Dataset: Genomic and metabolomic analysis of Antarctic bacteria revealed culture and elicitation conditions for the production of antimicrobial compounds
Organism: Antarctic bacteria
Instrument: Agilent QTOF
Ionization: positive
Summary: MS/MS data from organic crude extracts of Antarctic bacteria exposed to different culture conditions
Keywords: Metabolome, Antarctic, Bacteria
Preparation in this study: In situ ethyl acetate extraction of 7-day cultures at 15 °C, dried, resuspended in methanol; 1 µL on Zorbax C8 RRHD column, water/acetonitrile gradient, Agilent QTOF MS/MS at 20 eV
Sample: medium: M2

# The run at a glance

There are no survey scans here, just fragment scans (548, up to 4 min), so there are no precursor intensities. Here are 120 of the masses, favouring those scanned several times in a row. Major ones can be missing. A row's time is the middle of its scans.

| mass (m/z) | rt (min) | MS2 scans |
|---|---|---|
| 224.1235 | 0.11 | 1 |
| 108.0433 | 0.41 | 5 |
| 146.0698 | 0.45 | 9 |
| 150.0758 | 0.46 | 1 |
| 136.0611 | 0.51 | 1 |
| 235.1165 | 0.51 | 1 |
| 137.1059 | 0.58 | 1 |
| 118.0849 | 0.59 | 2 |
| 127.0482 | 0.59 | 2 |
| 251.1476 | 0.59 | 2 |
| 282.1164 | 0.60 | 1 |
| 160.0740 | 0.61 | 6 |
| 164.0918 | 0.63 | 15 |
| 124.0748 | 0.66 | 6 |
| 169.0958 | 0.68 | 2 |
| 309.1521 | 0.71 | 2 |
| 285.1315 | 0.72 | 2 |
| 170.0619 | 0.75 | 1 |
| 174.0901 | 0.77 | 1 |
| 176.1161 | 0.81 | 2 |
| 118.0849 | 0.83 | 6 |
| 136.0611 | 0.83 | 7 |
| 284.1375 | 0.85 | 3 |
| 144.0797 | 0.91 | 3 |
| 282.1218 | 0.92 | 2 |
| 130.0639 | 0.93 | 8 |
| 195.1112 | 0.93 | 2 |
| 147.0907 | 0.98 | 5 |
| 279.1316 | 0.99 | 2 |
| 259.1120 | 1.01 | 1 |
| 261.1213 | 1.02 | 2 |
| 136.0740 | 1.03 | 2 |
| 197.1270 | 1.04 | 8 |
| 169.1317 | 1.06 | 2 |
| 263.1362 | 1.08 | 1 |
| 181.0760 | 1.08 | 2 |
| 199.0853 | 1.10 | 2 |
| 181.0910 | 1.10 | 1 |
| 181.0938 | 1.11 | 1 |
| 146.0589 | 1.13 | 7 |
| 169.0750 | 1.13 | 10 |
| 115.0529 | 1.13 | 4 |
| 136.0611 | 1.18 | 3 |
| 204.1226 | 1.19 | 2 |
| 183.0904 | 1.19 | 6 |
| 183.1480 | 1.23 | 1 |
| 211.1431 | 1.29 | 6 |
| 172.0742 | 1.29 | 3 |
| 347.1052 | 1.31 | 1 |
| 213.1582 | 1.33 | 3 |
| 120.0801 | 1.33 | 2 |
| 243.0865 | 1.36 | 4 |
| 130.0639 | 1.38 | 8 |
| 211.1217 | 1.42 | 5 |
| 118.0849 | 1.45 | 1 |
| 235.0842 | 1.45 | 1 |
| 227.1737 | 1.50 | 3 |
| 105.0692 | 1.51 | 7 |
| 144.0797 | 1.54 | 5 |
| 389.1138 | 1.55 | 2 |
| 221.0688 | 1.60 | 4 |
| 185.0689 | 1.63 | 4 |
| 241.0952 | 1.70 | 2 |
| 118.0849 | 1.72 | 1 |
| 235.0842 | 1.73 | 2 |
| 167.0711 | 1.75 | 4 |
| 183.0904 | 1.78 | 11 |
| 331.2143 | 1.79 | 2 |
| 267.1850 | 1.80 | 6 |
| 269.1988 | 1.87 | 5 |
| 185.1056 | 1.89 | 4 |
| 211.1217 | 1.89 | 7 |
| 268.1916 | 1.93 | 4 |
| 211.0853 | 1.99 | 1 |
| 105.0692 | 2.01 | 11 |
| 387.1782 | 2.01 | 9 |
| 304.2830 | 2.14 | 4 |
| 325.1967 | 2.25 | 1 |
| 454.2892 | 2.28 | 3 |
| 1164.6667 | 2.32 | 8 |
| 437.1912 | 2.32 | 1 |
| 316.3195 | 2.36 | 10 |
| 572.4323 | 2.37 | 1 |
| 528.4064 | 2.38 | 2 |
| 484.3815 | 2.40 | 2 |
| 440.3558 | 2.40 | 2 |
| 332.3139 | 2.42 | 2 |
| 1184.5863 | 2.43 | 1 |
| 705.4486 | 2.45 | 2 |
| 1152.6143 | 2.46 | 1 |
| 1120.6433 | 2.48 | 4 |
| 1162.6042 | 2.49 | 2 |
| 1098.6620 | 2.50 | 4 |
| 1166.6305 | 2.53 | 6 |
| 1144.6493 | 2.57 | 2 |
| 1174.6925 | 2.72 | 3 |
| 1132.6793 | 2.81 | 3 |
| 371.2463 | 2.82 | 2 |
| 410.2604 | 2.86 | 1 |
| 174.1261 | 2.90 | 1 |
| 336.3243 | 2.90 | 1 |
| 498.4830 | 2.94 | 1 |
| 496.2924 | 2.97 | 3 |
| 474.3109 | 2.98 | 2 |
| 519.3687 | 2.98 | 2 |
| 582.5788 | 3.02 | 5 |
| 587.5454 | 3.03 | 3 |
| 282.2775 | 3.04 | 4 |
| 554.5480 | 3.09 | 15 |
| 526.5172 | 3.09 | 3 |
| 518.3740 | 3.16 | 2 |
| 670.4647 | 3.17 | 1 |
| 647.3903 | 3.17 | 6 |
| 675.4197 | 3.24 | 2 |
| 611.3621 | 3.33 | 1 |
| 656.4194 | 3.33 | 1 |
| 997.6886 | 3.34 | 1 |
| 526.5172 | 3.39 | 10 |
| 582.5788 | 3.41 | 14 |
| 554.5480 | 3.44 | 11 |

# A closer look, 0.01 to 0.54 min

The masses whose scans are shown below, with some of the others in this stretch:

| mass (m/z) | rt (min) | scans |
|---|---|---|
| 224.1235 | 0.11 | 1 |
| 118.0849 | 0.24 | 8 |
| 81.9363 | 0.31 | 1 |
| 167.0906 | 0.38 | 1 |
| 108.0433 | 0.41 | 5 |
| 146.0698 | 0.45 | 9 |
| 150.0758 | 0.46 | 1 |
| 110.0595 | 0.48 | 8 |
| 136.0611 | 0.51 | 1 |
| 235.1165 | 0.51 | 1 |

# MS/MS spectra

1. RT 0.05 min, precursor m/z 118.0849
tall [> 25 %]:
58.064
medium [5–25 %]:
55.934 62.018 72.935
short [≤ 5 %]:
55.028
Best ion formula, uncertain: C5H12NO2+. Confidence 0.89.
Fragment ions:
- m/z 58.064 C3H8N+ (loss of C2H4O2)

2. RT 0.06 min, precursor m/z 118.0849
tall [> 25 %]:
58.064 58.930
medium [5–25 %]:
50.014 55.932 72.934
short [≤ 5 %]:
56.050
Best ion formula, uncertain: C5H12NO2+. Confidence 0.89.
Fragment ions:
- m/z 58.064 C3H8N+ (loss of C2H4O2)
- m/z 56.050 C3H6N+ (loss of C2H6O2)

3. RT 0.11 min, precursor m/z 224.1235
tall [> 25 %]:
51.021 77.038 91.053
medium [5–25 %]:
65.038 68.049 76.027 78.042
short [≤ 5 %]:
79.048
By mass alone: 68.049 C4H6N+. Tentative formulas, best first: C7H18N3O5+, score 0.36.

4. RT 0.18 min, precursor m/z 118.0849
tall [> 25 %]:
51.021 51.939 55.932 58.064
Best ion formula, uncertain: C5H12NO2+. Confidence 0.52.
Fragment ions:
- m/z 58.064 C3H8N+ (loss of C2H4O2)
- m/z 51.021 C4H3+

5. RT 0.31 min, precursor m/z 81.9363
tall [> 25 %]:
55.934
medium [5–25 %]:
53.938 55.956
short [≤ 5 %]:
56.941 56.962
Likely inorganic or metal-containing ion. Confidence 0.80.

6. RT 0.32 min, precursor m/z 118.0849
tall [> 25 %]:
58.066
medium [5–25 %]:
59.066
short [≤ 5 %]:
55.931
Composition C5H12NO2+; not identified further. Confidence 0.90.
Fragment ions:
- m/z 58.066 C3H8N+ (loss of C2H4O2)

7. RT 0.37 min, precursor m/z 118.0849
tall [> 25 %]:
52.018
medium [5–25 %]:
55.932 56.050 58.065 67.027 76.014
Best ion formula, uncertain: C5H12NO2+. Confidence 0.88.
Fragment ions:
- m/z 58.065 C3H8N+ (loss of C2H4O2)
- m/z 56.050 C3H6N+ (loss of C2H6O2)
- m/z 52.018 C3H2N+

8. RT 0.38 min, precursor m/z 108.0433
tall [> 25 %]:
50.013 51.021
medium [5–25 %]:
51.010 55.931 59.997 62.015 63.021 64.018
Composition C6H6NO+; not identified further. This scan alone may not settle the call. Some main peaks are unassigned, so the spectrum may be mixed.

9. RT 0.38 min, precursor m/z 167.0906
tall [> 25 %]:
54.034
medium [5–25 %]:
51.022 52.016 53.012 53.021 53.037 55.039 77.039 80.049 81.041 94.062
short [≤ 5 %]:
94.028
By mass alone: 54.034 C3H4N+, 53.012 C2HN2+.

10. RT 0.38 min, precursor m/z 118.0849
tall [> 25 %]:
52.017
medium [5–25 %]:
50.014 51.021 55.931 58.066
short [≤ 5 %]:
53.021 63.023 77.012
Best ion formula, uncertain: C5H12NO2+. Confidence 0.60.
Fragment ions:
- m/z 58.066 C3H8N+ (loss of C2H4O2)
- m/z 52.017 C3H2N+
- m/z 51.021 C4H3+

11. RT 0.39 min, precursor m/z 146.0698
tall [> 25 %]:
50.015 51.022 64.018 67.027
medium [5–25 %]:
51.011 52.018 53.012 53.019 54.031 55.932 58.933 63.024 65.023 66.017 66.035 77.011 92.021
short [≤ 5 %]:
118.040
By mass alone: 66.035 C4H4N+, 63.024 C5H3+, 53.012 C2HN2+, 52.018 C3H2N+. Tentative formulas, best first: C8H8N3+, score 0.50.

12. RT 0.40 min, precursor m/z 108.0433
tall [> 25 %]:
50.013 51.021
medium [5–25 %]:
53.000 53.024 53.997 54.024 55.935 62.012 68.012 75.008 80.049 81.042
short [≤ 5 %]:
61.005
C6H6NO+; most likely C6H5NO as [M+H]+. No structure assigned. This scan alone may not settle the call. Confidence 0.92.
Chance of each structure for C6H5NO [M+H]+:
- 5-methylidenepyridin-2-one, C=C1C=CC(=O)N=C1: 0.08
- 3-methylidenepyridin-2-one, C=C1C=CC=NC1=O: 0.04
- 1,4-benzoquinone imine, N=C1C=CC(=O)C=C1: 0.03
- none of these: 0.85
Fragment ions:
- m/z 80.049 C5H6N+ (loss of CO)
- m/z 68.012 C3H2NO+ (loss of C3H4)
- m/z 53.997 C2NO+ (loss of C4H6)
- m/z 51.021 C4H3+ (loss of C2H3NO)

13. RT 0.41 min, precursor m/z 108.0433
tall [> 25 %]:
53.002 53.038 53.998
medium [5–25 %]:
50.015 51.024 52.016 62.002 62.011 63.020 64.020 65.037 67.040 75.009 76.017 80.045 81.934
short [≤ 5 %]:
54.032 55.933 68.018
C6H6NO+; most likely C6H5NO as [M+H]+. No structure assigned. Confidence 0.86.
Fragment ions:
- m/z 65.037 C5H5+ (loss of HNCO)
- m/z 62.002 C4N+ (loss of C2H6O)
- m/z 54.032 C3H4N+ (loss of C3H2O)
- m/z 53.998 C2NO+ (loss of C4H6)
- m/z 53.038 C4H5+ (loss of C2HNO)
- m/z 53.002 C3HO+ (loss of C3H5N)
- m/z 51.024 C4H3+ (loss of C2H3NO)

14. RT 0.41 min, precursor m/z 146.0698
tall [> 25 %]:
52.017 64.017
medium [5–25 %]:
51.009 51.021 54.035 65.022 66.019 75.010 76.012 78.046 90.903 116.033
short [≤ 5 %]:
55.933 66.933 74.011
Tentative formulas, best first: C8H8N3+, score 0.79. Top candidate: [M+H]+ of C8H7N3. If C8H8N3+: assigned ions: 64.017 C4H2N+, 54.035 C3H4N+, 52.017 C3H2N+, 51.021 C4H3+.

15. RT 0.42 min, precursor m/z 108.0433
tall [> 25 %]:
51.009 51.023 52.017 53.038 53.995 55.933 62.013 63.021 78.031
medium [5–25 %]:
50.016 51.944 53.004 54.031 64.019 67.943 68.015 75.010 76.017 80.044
C6H6NO+; most likely C6H5NO as [M+H]+. No structure assigned. This scan alone may not settle the call. Confidence 0.85.
Fragment ions:
- m/z 53.038 C4H5+ (loss of C2HNO)
- m/z 53.004 C3HO+ (loss of C3H5N)
- m/z 52.017 C3H2N+ (loss of C3H4O)
- m/z 51.023 C4H3+ (loss of C2H3NO)

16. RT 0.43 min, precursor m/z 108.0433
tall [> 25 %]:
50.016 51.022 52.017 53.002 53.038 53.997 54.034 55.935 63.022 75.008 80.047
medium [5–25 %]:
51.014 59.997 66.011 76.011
C6H6NO+; most likely C6H5NO as [M+H]+. No structure assigned. Confidence 0.78.
Chance of each structure for C6H5NO [M+H]+:
- C=C1C=CN=CC1=O (in silico): 0.05
- 5-methylidenepyridin-2-one, C=C1C=CC(=O)N=C1: 0.05
- Pyridine-3-carbaldehyde, O=Cc1cccnc1: 0.04
- none of these: 0.86
Fragment ions:
- m/z 63.022 C5H3+ (loss of CH3NO)
- m/z 54.034 C3H4N+ (loss of C3H2O)
- m/z 53.997 C2NO+ (loss of C4H6)
- m/z 53.038 C4H5+ (loss of C2HNO)
- m/z 53.002 C3HO+ (loss of C3H5N)
- m/z 52.017 C3H2N+ (loss of C3H4O)
- m/z 51.022 C4H3+ (loss of C2H3NO)

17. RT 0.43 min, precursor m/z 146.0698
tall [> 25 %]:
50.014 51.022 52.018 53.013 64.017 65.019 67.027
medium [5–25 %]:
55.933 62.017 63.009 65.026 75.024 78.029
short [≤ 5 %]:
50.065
By mass alone: 53.013 C2HN2+, 52.018 C3H2N+.

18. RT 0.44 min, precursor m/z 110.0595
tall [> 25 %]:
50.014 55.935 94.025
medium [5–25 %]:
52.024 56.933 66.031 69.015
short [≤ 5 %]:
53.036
Composition C6H8NO+; not identified further. This scan alone may not settle the call. Some main peaks are unassigned, so the spectrum may be mixed.

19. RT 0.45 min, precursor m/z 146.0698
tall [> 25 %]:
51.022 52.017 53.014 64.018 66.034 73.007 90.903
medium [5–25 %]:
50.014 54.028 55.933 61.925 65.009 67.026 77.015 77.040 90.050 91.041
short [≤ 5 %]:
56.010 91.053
Tentative formulas, best first: C8H8N3+, score 0.79. Top candidate: [M+H]+ of C8H7N3. If C8H8N3+: assigned product ions: 77.040 C6H5+, 66.034 C4H4N+, 64.018 C4H2N+, 53.014 C2HN2+, 52.017 C3H2N+, 51.022 C4H3+.

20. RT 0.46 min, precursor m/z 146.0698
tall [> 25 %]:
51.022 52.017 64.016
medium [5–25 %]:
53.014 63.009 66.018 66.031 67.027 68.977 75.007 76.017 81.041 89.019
By mass alone: 75.007 C2H3O3+, 53.014 C2HN2+, 52.017 C3H2N+.

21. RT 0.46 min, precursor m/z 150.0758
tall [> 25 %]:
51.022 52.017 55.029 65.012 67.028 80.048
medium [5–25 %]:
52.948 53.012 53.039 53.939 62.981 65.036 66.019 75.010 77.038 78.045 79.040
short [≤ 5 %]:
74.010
C6H8N5+; most likely C6H7N5 as [M+H]+. No structure assigned. Confidence 0.83.
Fragment ions:
- m/z 67.028 C3H3N2+ (loss of C3H5N3)
- m/z 55.029 C2H3N2+ (loss of C4H5N3)
- m/z 53.012 C2HN2+ (loss of C4H7N3)
- m/z 52.017 C3H2N+ (loss of C3H6N4)

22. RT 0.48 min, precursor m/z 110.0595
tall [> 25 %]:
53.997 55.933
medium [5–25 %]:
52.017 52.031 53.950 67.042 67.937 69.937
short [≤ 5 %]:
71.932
C6H8NO+; most likely C6H7NO as [M+H]+. No structure assigned. Some main peaks are unassigned, so the spectrum may be mixed.

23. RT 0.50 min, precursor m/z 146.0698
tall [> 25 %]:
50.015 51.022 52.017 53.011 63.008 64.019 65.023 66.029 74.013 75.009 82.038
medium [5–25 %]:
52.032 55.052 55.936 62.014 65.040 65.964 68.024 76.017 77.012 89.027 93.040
Tentative formulas, best first: C8H8N3+, score 0.52. Top candidate: [M+H]+ of C8H7N3. If C8H8N3+: fragment formulas: 82.038 C3H4N3+, 77.012 C4HN2+, 64.019 C4H2N+, 52.017 C3H2N+, 51.022 C4H3+. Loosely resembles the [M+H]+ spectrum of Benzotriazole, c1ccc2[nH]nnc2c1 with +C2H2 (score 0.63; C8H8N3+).

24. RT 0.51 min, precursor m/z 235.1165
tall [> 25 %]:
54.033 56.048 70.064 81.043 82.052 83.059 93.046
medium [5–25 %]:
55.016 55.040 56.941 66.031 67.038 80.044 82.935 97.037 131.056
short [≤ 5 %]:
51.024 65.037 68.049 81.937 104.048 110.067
Tentatively Cyclo(his-pro), O=C1C(Cc2cnc[nH]2)N=C(O)C2CCCN12 or a related isomer (C11H14N4O2, [M+H]+). Confidence 0.68.
Chance of each structure for C11H14N4O2 [M+H]+:
- Cyclo(his-pro), O=C1C(Cc2cnc[nH]2)N=C(O)C2CCCN12: 0.35
- none of these: 0.65
Fragment ions:
- m/z 93.046 C5H5N2+
- m/z 83.059 C4H7N2+
- m/z 81.043 C4H5N2+
- m/z 70.064 C4H8N+
- m/z 56.048 C3H6N+
- m/z 54.033 C3H4N+

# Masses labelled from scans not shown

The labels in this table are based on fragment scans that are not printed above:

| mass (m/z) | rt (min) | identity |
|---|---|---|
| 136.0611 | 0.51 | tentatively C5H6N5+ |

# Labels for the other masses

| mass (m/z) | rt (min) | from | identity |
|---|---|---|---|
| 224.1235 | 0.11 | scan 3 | unknown |
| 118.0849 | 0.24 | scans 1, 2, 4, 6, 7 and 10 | tentatively C5H12NO2+ |
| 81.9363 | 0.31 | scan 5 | probably an inorganic or metal-containing ion |
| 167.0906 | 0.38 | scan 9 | unknown |
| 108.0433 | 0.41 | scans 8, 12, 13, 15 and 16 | probably C6H5NO [M+H]+ |
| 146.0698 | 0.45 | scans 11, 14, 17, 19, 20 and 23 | unknown |
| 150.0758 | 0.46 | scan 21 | probably C6H7N5 [M+H]+ |
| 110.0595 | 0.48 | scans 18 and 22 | probably C6H7NO [M+H]+ (the spectrum may be mixed) |
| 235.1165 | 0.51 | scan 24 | tentatively Cyclo(his-pro) or an isomer, C11H14N4O2 [M+H]+ |